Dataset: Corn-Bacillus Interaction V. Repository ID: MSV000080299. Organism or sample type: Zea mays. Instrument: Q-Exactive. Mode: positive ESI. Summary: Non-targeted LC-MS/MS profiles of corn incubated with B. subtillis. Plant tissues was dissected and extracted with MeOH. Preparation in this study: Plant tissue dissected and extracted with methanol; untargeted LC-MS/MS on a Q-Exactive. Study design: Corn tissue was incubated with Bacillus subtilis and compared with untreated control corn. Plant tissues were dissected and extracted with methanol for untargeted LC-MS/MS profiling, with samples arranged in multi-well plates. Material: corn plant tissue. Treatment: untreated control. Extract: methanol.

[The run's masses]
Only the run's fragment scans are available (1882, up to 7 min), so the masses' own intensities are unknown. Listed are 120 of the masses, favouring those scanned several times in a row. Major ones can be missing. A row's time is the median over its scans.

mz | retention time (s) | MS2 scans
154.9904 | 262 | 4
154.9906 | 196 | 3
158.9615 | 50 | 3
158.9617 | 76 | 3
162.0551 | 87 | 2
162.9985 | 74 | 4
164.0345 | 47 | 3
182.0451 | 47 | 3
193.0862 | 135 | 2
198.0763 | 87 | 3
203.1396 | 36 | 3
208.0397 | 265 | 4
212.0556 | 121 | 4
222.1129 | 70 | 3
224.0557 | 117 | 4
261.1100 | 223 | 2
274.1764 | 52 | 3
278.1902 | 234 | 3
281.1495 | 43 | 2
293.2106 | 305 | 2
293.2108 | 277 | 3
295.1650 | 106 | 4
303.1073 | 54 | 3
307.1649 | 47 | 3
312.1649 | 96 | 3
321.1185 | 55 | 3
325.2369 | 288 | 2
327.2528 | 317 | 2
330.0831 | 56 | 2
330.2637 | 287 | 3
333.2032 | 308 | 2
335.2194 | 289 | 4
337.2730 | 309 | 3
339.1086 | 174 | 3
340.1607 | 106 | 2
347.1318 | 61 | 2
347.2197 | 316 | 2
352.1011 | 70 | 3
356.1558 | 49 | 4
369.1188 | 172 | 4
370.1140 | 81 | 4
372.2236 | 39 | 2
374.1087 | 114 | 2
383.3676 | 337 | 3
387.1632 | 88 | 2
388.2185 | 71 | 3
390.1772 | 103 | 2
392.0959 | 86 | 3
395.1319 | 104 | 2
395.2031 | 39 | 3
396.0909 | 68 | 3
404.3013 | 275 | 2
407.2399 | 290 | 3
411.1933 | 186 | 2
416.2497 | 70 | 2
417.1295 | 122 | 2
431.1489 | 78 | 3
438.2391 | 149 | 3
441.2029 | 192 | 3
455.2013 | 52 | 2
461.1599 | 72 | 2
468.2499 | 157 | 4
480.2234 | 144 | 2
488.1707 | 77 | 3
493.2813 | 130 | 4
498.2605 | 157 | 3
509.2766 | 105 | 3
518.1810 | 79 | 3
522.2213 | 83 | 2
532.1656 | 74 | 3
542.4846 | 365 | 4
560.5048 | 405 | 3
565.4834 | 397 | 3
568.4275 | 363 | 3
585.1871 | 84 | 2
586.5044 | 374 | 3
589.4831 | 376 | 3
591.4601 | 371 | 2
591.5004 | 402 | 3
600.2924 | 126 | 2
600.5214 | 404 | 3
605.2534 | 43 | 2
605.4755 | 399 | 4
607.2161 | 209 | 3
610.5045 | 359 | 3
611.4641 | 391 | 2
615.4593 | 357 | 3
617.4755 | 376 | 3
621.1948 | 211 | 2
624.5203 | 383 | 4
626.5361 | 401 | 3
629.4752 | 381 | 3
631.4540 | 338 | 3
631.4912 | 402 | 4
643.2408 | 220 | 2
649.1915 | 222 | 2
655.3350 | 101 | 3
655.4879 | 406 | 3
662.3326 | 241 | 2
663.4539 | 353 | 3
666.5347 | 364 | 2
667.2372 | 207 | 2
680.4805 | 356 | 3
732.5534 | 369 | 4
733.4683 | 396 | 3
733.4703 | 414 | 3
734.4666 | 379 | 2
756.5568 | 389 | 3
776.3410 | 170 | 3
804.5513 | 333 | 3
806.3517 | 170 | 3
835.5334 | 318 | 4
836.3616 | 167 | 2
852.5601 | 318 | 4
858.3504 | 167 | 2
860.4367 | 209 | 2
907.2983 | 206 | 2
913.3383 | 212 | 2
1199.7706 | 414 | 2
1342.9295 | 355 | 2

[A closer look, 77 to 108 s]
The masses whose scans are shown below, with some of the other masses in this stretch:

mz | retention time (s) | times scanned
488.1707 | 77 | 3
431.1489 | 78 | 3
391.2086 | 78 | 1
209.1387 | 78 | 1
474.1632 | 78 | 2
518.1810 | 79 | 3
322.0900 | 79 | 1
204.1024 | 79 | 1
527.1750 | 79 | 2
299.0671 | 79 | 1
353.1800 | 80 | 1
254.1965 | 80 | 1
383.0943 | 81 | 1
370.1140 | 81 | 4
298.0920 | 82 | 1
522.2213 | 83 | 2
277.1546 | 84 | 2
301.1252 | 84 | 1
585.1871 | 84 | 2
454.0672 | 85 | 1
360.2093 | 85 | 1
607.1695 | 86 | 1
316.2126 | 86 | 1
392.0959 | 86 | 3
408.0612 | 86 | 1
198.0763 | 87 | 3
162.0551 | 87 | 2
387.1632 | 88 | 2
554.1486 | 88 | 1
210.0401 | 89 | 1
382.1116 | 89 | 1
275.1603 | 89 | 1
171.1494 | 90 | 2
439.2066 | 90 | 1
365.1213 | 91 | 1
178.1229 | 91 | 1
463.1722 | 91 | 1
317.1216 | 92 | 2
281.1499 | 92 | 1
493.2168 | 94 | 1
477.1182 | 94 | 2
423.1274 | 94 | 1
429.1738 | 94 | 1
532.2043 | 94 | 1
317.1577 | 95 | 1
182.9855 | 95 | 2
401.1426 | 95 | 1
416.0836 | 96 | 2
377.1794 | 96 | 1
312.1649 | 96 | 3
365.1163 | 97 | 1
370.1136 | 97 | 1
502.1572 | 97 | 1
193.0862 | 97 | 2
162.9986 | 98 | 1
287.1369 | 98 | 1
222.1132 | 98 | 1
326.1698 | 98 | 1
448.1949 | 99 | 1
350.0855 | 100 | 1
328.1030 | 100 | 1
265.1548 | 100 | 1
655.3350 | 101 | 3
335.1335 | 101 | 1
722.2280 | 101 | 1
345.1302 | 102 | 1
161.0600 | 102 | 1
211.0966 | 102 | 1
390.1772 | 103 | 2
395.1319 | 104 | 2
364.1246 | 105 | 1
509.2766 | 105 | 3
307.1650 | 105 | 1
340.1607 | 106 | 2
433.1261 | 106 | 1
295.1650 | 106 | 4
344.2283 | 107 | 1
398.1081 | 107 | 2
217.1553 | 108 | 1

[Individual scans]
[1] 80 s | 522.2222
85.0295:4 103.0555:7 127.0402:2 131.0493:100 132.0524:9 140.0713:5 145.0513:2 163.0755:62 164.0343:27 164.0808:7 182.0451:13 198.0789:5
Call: Composition C22H36NO13+; not identified further. Confidence 1.00.
Peak assignments: m/z 182.0451 C8H8NO4+ | m/z 164.0343 C8H6NO3+ | m/z 163.0755 C10H11O2+ | m/z 131.0493 C9H7O+ | m/z 85.0295 C4H5O2+

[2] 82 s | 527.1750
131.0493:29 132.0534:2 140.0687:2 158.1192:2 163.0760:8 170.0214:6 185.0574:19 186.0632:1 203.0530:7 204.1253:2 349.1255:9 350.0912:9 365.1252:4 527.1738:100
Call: C22H32NaO13+; most likely C22H32O13 as [M+Na]+. No structure assigned. Confidence 0.96.
Peak assignments: m/z 527.1738 precursor | m/z 365.1252 C18H21O8+ | m/z 349.1255 C16H22NaO7+ | m/z 203.0530 C6H12NaO6+ | m/z 185.0574 C10H10NaO2+ | m/z 170.0214 C7H6O5+• | m/z 163.0760 C10H11O2+ | m/z 131.0493 C9H7O+

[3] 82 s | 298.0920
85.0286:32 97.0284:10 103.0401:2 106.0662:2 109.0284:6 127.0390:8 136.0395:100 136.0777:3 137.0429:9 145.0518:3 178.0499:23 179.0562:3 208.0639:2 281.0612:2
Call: C13H16NO7+; most likely C13H15NO7 as [M+H]+. No structure assigned. Confidence 0.76.
Peak assignments: m/z 178.0499 C9H8NO3+ | m/z 136.0395 C7H6NO2+ | m/z 127.0390 C6H7O3+ | m/z 109.0284 C6H5O2+ | m/z 97.0284 C5H5O2+ | m/z 85.0286 C4H5O2+
Chance of each structure for C13H15NO7 [M+H]+: O=c1oc2ccccc2n1C1OC(CO)C(O)C(O)C1O 0.30 | O=C1OC2C(O)C(O)C(CO)OC2N1c1ccccc1O 0.25 | other 0.45

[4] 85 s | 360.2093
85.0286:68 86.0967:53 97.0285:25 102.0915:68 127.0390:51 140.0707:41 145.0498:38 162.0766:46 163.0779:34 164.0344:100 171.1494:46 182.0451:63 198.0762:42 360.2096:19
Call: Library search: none. No formula scored well. Low-mass fragments fit 86.0967 C5H12N+, 85.0286 C4H5O2+. Commonly read as 86.0967 (leucine or isoleucine immonium), though other structures fit.

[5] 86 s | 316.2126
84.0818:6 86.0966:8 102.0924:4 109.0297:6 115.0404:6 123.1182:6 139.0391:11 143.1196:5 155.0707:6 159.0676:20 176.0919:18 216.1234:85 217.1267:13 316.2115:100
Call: [M+H]+ of C16H29NO5; best candidate, uncertain: COC(=O)CCC(=O)OCCN1C(C)(C)CC(O)CC1(C)C. Confidence 0.61.
Peak assignments: m/z 316.2115 precursor | m/z 216.1234 C10H18NO4+ | m/z 176.0919 C7H14NO4+ | m/z 159.0676 C10H9NO+• | m/z 155.0707 C8H11O3+ | m/z 139.0391 C7H7O3+ | m/z 102.0924 C5H12NO+ | m/z 86.0966 C5H12N+ | m/z 84.0818 C5H10N+
Chance of each structure for C16H29NO5 [M+H]+: COC(=O)CCC(=O)OCCN1C(C)(C)CC(O)CC1(C)C 0.61 | C=C(CC(=O)OC)OOCCN1C(C)(C)CC(O)CC1(C)C 0.06 | COC(=O)CCC(=O)OCCN1C(C)(C)CCC(O)C1(C)C 0.03 | other 0.30

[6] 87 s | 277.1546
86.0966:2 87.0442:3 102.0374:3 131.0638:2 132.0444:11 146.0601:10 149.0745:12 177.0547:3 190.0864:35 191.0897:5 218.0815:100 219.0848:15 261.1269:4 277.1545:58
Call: Tentative composition C15H21N2O3+. Confidence 0.81.
Peak assignments: m/z 277.1545 precursor | m/z 218.0815 C12H12NO3+ (loss of C3H9N) | m/z 190.0864 C11H12NO2+ (loss of C4H9NO) | m/z 146.0601 C9H8NO+ | m/z 132.0444 C8H6NO+
Chance of each structure for C15H21N2O3 [M]+: C[N+](C)(C)CCOC(=O)CC1C(=O)Nc2ccccc21 (in silico) 0.13 | other 0.87

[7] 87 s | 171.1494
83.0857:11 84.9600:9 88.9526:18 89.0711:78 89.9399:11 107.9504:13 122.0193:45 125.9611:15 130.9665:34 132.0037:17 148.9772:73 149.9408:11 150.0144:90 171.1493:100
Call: Tentative composition C9H19N2O+. A better scan would help confirm this. Some main peaks are unassigned, so the spectrum may be mixed.

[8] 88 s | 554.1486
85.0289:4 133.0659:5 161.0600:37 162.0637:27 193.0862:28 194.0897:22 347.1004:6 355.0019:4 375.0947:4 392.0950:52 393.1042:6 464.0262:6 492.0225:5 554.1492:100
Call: Tentative composition C22H29NNaO14+. Confidence 0.68.
Peak assignments: m/z 554.1492 precursor | m/z 393.1042 C15H21O12+ | m/z 392.0950 C16H19NNaO9+ | m/z 375.0947 C15H19O11+ | m/z 347.1004 C17H17NO7+• | m/z 193.0862 C11H13O3+ | m/z 161.0600 C10H9O2+ | m/z 133.0659 C9H9O+ | m/z 85.0289 C4H5O2+

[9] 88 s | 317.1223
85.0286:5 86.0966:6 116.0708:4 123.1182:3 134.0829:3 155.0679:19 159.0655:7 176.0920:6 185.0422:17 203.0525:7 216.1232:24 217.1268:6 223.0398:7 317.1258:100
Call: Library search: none. No formula scored well. Neutral losses: C6H10O5 to 155.0679. Low-mass fragments fit 116.0708 C5H10NO2+, 86.0966 C5H12N+, 85.0286 C4H5O2+. Commonly read as 86.0966 (leucine or isoleucine immonium), though other structures fit.

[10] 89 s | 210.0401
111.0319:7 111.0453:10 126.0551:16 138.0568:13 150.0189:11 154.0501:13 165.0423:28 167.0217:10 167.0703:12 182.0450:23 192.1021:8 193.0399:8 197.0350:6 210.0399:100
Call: Composition C9H8NO5+; not identified further. A better scan would help confirm this.

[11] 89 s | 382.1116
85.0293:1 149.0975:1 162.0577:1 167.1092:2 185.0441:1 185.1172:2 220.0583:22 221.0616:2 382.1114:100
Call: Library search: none. No formula scored well. Neutral losses: C6H10O5 to 220.0583. Low-mass fragments fit 85.0293 C4H5O2+.

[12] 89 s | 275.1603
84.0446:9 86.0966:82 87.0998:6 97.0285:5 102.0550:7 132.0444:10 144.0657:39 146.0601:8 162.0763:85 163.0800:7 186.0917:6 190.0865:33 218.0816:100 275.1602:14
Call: C12H23N2O5+; most likely C12H22N2O5 as [M+H]+. No structure assigned. Confidence 0.99. Class: Carboxylic acids and derivatives.
Peak assignments: m/z 275.1602 precursor | m/z 190.0865 C11H12NO2+ | m/z 186.0917 C12H12NO+ | m/z 162.0763 C6H12NO4+ | m/z 146.0601 C9H8NO+ | m/z 144.0657 C6H10NO3+ | m/z 132.0444 C8H6NO+ | m/z 102.0550 C4H8NO2+ | m/z 97.0285 C5H5O2+ | m/z 86.0966 C5H12N+ | m/z 84.0446 C4H6NO+

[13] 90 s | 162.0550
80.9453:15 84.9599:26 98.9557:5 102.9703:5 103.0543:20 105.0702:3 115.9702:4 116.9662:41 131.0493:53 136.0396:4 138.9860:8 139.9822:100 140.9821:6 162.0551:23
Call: Tentative composition C9H8NO2+. May be an in-source fragment. Some main peaks are unassigned, so the spectrum may be mixed.

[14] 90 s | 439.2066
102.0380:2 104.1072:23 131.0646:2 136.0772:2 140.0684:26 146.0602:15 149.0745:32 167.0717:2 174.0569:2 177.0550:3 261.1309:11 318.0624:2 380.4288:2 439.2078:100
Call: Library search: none. No formula scored well. Low-mass fragments fit 104.1072 C5H14NO+. Commonly read as 104.1072 (choline), though other structures fit.

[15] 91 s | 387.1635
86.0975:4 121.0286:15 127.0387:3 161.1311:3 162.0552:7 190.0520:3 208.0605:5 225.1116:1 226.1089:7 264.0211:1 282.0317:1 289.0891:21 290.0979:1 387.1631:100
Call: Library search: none. No formula scored well. Low-mass fragments fit 86.0975 C5H12N+. Commonly read as 86.0975 (leucine or isoleucine immonium), though other structures fit.

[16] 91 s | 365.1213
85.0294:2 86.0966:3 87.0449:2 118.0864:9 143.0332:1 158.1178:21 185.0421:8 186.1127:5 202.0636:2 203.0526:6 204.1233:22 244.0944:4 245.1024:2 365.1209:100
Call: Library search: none. No formula scored well. Low-mass fragments fit 118.0864 C5H12NO2+, 87.0449 C4H7O2+, 86.0966 C5H12N+, 85.0294 C4H5O2+.

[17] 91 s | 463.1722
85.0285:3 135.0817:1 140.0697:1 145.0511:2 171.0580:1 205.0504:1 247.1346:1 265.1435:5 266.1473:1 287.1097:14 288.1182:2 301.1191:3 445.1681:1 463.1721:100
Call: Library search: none. No formula scored well. Neutral losses: C6H10O5 to 301.1191. Low-mass fragments fit 85.0285 C4H5O2+.

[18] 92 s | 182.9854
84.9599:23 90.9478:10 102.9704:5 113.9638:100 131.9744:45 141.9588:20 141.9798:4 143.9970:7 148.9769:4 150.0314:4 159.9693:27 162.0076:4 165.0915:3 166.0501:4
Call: Likely inorganic or metal-containing ion. Confidence 0.80.

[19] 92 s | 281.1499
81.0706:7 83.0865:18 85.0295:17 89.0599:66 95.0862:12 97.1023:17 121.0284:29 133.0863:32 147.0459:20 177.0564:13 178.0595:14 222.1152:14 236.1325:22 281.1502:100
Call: C14H21N2O4+; most likely C14H20N2O4 as [M+H]+. No structure assigned. A better scan would help confirm this. Confidence 0.87.
Peak assignments: m/z 281.1502 precursor | m/z 177.0564 C13H7N+• | m/z 121.0284 C7H5O2+ | m/z 97.1023 C7H13+ | m/z 95.0862 C7H11+ | m/z 85.0295 C4H5O2+ | m/z 83.0865 C6H11+ | m/z 81.0706 C6H9+
Chance of each structure for C14H20N2O4 [M+H]+: COC(=O)C(NC(=O)C(N)Cc1ccccc1)C(C)O (in silico) 0.17 | other 0.83

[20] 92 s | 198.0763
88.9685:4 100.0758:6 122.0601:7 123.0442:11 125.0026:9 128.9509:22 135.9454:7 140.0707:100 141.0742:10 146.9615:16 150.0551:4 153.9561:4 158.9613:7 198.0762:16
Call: C9H12NO4+; most likely C9H11NO4 as [M+H]+. No structure assigned. A better scan would help confirm this. Confidence 0.72.
Peak assignments: m/z 198.0762 precursor | m/z 150.0551 C8H8NO2+ (loss of CH4O2) | m/z 140.0707 C7H10NO2+ (loss of C2H2O2) | m/z 123.0442 C7H7O2+ (loss of C2H5NO2) | m/z 122.0601 C7H8NO+ (loss of C2H4O3) | m/z 100.0758 C5H10NO+ (loss of C4H2O3)

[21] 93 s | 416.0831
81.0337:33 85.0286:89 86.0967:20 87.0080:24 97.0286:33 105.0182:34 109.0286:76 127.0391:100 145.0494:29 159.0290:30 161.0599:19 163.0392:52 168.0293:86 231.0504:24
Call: C16H18NO12+; most likely C16H17NO12 as [M+H]+. No structure assigned. Confidence 0.80.
Peak assignments: m/z 231.0504 C9H11O7+ | m/z 168.0293 C7H6NO4+ | m/z 163.0392 C9H7O3+ | m/z 161.0599 C10H9O2+ | m/z 159.0290 C6H7O5+ | m/z 145.0494 C6H9O4+ | m/z 127.0391 C6H7O3+ | m/z 109.0286 C6H5O2+ | m/z 105.0182 C3H5O4+ | m/z 97.0286 C5H5O2+ | m/z 87.0080 C3H3O3+ | m/z 86.0967 C5H12N+ | m/z 85.0286 C4H5O2+ | m/z 81.0337 C5H5O+

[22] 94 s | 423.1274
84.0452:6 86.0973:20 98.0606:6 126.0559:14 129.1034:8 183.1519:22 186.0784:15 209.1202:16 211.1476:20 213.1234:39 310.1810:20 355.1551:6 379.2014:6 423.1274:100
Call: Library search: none. No formula scored well. Low-mass fragments fit 129.1034 C6H13N2O+, 126.0559 C6H8NO2+, 98.0606 C5H8NO+, 86.0973 C5H12N+, 84.0452 C4H6NO+. Commonly read as 86.0973 (leucine or isoleucine immonium), though other structures fit.

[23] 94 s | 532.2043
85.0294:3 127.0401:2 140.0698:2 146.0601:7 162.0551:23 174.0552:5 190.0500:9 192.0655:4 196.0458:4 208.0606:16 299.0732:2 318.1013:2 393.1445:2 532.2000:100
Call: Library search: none. Tentative formulas, best first: C23H34NO13+, score 0.50. Assuming C23H34NO13+: assigned product ions: 318.1013 C9H20NO11+, 208.0606 C10H10NO4+, 196.0458 C5H10NO7+, 192.0655 C10H10NO3+, 190.0500 C10H8NO3+, 174.0552 C10H8NO2+, 162.0551 C9H8NO2+, 127.0401 C6H7O3+, 85.0294 C4H5O2+.

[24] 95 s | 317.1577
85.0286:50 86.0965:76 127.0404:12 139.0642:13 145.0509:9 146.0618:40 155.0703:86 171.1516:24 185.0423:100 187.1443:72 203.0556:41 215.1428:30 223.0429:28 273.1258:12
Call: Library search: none. No formula scored well. Low-mass fragments fit 86.0965 C5H12N+, 85.0286 C4H5O2+. Commonly read as 86.0965 (leucine or isoleucine immonium), though other structures fit.

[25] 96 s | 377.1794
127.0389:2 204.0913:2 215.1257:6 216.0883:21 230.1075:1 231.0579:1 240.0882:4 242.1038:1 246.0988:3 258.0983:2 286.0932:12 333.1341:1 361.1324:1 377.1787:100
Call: Tentative composition C15H30NaO9+. A better scan would help confirm this.

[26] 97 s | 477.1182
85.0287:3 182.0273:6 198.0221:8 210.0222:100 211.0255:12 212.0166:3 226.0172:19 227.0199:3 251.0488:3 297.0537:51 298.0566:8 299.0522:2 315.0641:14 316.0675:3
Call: C18H25N2O11S+; most likely C18H24N2O11S as [M+H]+. No structure assigned. Confidence 0.75.
Peak assignments: m/z 315.0641 C12H15N2O6S+ | m/z 297.0537 C12H13N2O5S+ | m/z 226.0172 C9H8NO4S+ | m/z 210.0222 C9H8NO3S+ | m/z 198.0221 C8H8NO3S+ | m/z 182.0273 C8H8NO2S+

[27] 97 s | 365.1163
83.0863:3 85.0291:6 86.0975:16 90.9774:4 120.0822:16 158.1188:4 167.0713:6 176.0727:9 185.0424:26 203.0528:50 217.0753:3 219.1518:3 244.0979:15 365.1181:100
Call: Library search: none. No formula scored well. Low-mass fragments fit 86.0975 C5H12N+, 85.0291 C4H5O2+, 83.0863 C6H11+. Commonly read as 86.0975 (leucine or isoleucine immonium), though other structures fit.

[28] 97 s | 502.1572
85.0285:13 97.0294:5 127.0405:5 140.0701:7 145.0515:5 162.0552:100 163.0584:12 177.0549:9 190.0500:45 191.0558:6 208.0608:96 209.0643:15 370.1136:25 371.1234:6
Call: C21H28NO13+; most likely C21H27NO13 as [M+H]+. No structure assigned. Confidence 0.99. Class: Indoles and derivatives.
Peak assignments: m/z 370.1136 C16H20NO9+ | m/z 208.0608 C10H10NO4+ | m/z 190.0500 C10H8NO3+ | m/z 177.0549 C10H9O3+ | m/z 162.0552 C9H8NO2+ | m/z 140.0701 C7H10NO2+ | m/z 97.0294 C5H5O2+ | m/z 85.0285 C4H5O2+

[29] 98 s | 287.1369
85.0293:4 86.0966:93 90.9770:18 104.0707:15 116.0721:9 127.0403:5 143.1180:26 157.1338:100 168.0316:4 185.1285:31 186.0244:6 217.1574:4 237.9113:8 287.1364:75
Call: [M+Na]+ of C14H20N2O3; best candidate, uncertain: Propacetamol, CCN(CC)CC(=O)Oc1ccc(NC(C)=O)cc1. A better scan would help confirm this. Confidence 0.53.
Peak assignments: m/z 287.1364 precursor | m/z 185.1285 C9H17N2O2+ | m/z 157.1338 C8H17N2O+ | m/z 143.1180 C7H15N2O+ | m/z 104.0707 C4H10NO2+ | m/z 86.0966 C5H12N+
Chance of each structure for C14H20N2O3 [M+Na]+: Propacetamol, CCN(CC)CC(=O)Oc1ccc(NC(C)=O)cc1 0.53 | other 0.47

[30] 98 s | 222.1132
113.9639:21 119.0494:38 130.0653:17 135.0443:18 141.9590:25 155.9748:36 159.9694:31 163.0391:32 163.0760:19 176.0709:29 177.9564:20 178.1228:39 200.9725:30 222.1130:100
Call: Tentative composition C12H16NO3+.

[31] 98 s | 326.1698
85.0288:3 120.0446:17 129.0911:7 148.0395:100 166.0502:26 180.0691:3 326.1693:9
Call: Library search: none. Tentative formulas, best first: C15H24N3O5+, score 0.10.

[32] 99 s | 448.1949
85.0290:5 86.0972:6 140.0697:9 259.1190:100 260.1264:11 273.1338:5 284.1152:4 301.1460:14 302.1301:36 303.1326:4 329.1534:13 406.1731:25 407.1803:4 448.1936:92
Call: [M+H]+ of C19H25N7O6; best candidate, uncertain: NC1=NC2NCC(CNc3ccc(C(=O)NC(CCC(=O)O)C(=O)O)cc3)NC2C(=O)N1. Confidence 0.53. Class: Carboxylic acids and derivatives. A better scan would help confirm this.
Peak assignments: m/z 448.1936 precursor | m/z 406.1731 C18H24N5O6+ (loss of CH2N2) | m/z 86.0972 C5H12N+ | m/z 85.0290 C4H5O2+
Chance of each structure for C19H25N7O6 [M+H]+: NC1=NC2NCC(CNc3ccc(C(=O)NC(CCC(=O)O)C(=O)O)cc3)NC2C(=O)N1 0.53 | other 0.47

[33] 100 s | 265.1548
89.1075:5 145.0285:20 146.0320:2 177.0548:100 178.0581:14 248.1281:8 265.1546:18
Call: Elutes with scan 29, and the two masses fit one molecule, C14H20N2O3, as [M+Na]+ there and [M+H]+ here. Going by this scan only: Feruloylputrescine, C14H20N2O3, [M+H]+, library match (level 2). SMILES COc1cc(C=CC(=O)NCCCCN)ccc1O. (Phenylpropanoids and polyketides > Cinnamic acids and derivatives).
Peak assignments: m/z 265.1546 precursor | m/z 248.1281 C14H18NO3+ (loss of NH3) | m/z 177.0548 C10H9O3+ feruloyl acylium | m/z 145.0285 C9H5O2+ | m/z 89.1075 C4H13N2+ from *NCCCCN

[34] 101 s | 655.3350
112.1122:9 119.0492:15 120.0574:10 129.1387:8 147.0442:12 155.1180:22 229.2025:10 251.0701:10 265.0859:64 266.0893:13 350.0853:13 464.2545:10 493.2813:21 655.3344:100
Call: C34H47N4O9+; most likely C34H46N4O9 as [M+H]+. No structure assigned. Confidence 0.76.
Peak assignments: m/z 655.3344 precursor | m/z 493.2813 C28H37N4O4+ | m/z 464.2545 C27H34N3O4+ | m/z 265.0859 C17H13O3+ | m/z 251.0701 C16H11O3+ | m/z 229.2025 C11H25N4O+ | m/z 155.1180 C8H15N2O+ | m/z 147.0442 C9H7O2+ | m/z 129.1387 C7H17N2+ | m/z 120.0574 C8H8O+• | m/z 119.0492 C8H7O+ | m/z 112.1122 C7H14N+

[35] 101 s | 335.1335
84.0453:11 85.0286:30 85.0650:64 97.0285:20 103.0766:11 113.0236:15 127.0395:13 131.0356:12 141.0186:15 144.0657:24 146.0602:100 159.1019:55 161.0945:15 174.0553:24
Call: C14H23O9+; most likely C14H24O10 as [M+H-H2O]+. No structure assigned. A better scan would help confirm this. Confidence 0.77.
Peak assignments: m/z 159.1019 C8H15O3+ | m/z 141.0186 C6H5O4+ | m/z 127.0395 C6H7O3+ | m/z 113.0236 C5H5O3+ | m/z 97.0285 C5H5O2+ | m/z 85.0650 C5H9O+ | m/z 85.0286 C4H5O2+

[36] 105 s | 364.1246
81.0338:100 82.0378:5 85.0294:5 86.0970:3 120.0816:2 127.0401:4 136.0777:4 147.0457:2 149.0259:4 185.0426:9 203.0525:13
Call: C14H22NO10+; most likely C14H18O10 as [M+NH4]+. No structure assigned. Confidence 0.94. Class: Organooxygen compounds.
Peak assignments: m/z 85.0294 C4H5O2+ | m/z 81.0338 C5H5O+
Chance of each structure for C14H18O10 [M+NH4]+: O=C(O)CC(=O)OCC1OC(OCc2ccco2)C(O)C(O)C1O (in silico) 0.16 | other 0.84

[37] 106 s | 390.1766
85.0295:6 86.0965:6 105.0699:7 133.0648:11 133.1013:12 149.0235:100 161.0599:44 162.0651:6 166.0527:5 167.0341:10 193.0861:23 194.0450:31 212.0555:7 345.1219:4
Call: Composition C17H28NO9+; not identified further. Confidence 1.00.
Peak assignments: m/z 212.0555 C9H10NO5+ | m/z 194.0450 C9H8NO4+ | m/z 193.0861 C11H13O3+ | m/z 167.0341 C8H7O4+ | m/z 161.0599 C10H9O2+ | m/z 149.0235 C8H5O3+ | m/z 133.1013 C10H13+ | m/z 133.0648 C9H9O+ | m/z 105.0699 C8H9+ | m/z 85.0295 C4H5O2+

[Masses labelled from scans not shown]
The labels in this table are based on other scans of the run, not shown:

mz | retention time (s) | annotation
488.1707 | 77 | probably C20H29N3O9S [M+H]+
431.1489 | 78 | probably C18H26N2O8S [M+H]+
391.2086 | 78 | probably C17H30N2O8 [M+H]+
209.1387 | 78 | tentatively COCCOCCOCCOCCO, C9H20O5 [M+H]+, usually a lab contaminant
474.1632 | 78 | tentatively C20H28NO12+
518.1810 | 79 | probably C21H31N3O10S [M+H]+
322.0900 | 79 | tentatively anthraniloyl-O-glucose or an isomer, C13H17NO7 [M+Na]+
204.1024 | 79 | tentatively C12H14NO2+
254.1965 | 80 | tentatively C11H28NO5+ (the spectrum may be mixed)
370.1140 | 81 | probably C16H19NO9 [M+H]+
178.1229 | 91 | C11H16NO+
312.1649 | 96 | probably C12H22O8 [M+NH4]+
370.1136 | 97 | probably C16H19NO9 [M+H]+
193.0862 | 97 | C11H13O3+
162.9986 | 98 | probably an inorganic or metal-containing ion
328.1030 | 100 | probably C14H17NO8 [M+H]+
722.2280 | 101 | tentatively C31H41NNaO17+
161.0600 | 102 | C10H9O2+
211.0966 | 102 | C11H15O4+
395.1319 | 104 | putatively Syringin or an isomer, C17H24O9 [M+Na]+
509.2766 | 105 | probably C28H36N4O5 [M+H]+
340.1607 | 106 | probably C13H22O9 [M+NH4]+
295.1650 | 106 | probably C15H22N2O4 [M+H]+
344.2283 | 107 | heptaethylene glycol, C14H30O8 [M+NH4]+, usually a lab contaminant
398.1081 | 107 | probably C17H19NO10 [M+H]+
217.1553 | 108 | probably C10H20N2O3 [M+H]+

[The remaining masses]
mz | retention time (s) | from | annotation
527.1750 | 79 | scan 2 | probably C22H32O13 [M+Na]+
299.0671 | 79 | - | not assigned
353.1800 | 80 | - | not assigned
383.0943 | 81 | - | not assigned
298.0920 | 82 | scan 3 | probably C13H15NO7 [M+H]+
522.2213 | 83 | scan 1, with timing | probably [M+NH4]+ of the molecule that gives 527.1750 (C22H32O13)
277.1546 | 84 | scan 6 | tentatively C15H21N2O3+
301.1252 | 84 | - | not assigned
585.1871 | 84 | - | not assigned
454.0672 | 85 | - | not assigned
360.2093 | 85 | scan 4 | not assigned
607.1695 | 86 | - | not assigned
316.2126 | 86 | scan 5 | tentatively COC(=O)CCC(=O)OCCN1C(C)(C)CC(O)CC1(C)C, C16H29NO5 [M+H]+, usually a lab contaminant
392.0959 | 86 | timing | probably [M+Na]+ of the molecule that gives 370.1140 (C16H19NO9)
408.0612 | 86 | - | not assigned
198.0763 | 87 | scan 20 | probably C9H11NO4 [M+H]+
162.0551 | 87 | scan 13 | tentatively C9H8NO2+ (the spectrum may be mixed)
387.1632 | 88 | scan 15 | not assigned
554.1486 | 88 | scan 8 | tentatively C22H29NNaO14+
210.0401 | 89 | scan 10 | probably C9H8NO5+
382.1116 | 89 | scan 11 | not assigned
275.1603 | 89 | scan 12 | probably C12H22N2O5 [M+H]+
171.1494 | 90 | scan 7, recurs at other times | tentatively C9H19N2O+ (the spectrum may be mixed) (perhaps background, or a peak's tail)
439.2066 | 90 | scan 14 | not assigned
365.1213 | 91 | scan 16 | not assigned
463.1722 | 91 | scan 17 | not assigned
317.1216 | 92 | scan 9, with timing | probably [M+Na]+ of the molecule that gives 312.1649 (C12H22O8)
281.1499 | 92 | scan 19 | probably C14H20N2O4 [M+H]+
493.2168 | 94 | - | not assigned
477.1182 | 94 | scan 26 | probably C18H24N2O11S [M+H]+
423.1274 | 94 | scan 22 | not assigned
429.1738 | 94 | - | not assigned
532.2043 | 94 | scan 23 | not assigned
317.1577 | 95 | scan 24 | not assigned
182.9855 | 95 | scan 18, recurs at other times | probably an inorganic or metal-containing ion (perhaps background, or a peak's tail)
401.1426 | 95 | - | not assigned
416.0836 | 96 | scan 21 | probably C16H17NO12 [M+H]+
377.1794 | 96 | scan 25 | tentatively C15H30NaO9+
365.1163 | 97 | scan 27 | not assigned
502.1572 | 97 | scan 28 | probably C21H27NO13 [M+H]+
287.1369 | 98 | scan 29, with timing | tentatively Propacetamol, C14H20N2O3 [M+Na]+, though it may just be [M+Na]+ of the molecule that gives 265.1548 (putatively Feruloylputrescine)
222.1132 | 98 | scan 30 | tentatively C12H16NO3+
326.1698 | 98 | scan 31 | not assigned
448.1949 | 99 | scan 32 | tentatively NC1=NC2NCC(CNc3ccc(C(=O)NC(CCC(=O)O)C(=O)O)cc3)NC2C(=O)N1, C19H25N7O6 [M+H]+
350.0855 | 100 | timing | probably [M+Na]+ of the molecule that gives 328.1030 (C14H17NO8)
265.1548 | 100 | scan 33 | putatively Feruloylputrescine, C14H20N2O3 [M+H]+
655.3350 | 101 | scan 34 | probably C34H46N4O9 [M+H]+
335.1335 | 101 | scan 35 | probably C14H24O10 [M+H-H2O]+
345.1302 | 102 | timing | probably [M+NH4]+ of the molecule that gives 328.1030 (C14H17NO8)
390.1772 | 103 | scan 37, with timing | probably [M+NH4]+ of the molecule that gives 395.1319 (putatively Syringin or an isomer)
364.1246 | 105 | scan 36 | probably C14H18O10 [M+NH4]+
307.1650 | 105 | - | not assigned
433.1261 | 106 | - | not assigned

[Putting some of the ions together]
- At 79 s, 2 masses probably come from one molecule, C22H32O13: 527.1750 [M+Na]+ and 522.2213 [M+NH4]+.
- At 81 s, 2 masses probably come from one molecule, C16H19NO9: 370.1140 [M+H]+ and 392.0959 [M+Na]+.
- At 96 s, 2 masses probably come from one molecule, C12H22O8: 312.1649 [M+NH4]+ and 317.1216 [M+Na]+.
- At 100 s, 3 masses probably come from one molecule, C14H17NO8: 328.1030 [M+H]+, 350.0855 [M+Na]+ and 345.1302 [M+NH4]+.
- At 104 s, 2 masses probably come from one molecule, putatively Syringin or an isomer (C17H24O9): 395.1319 [M+Na]+ and 390.1772 [M+NH4]+.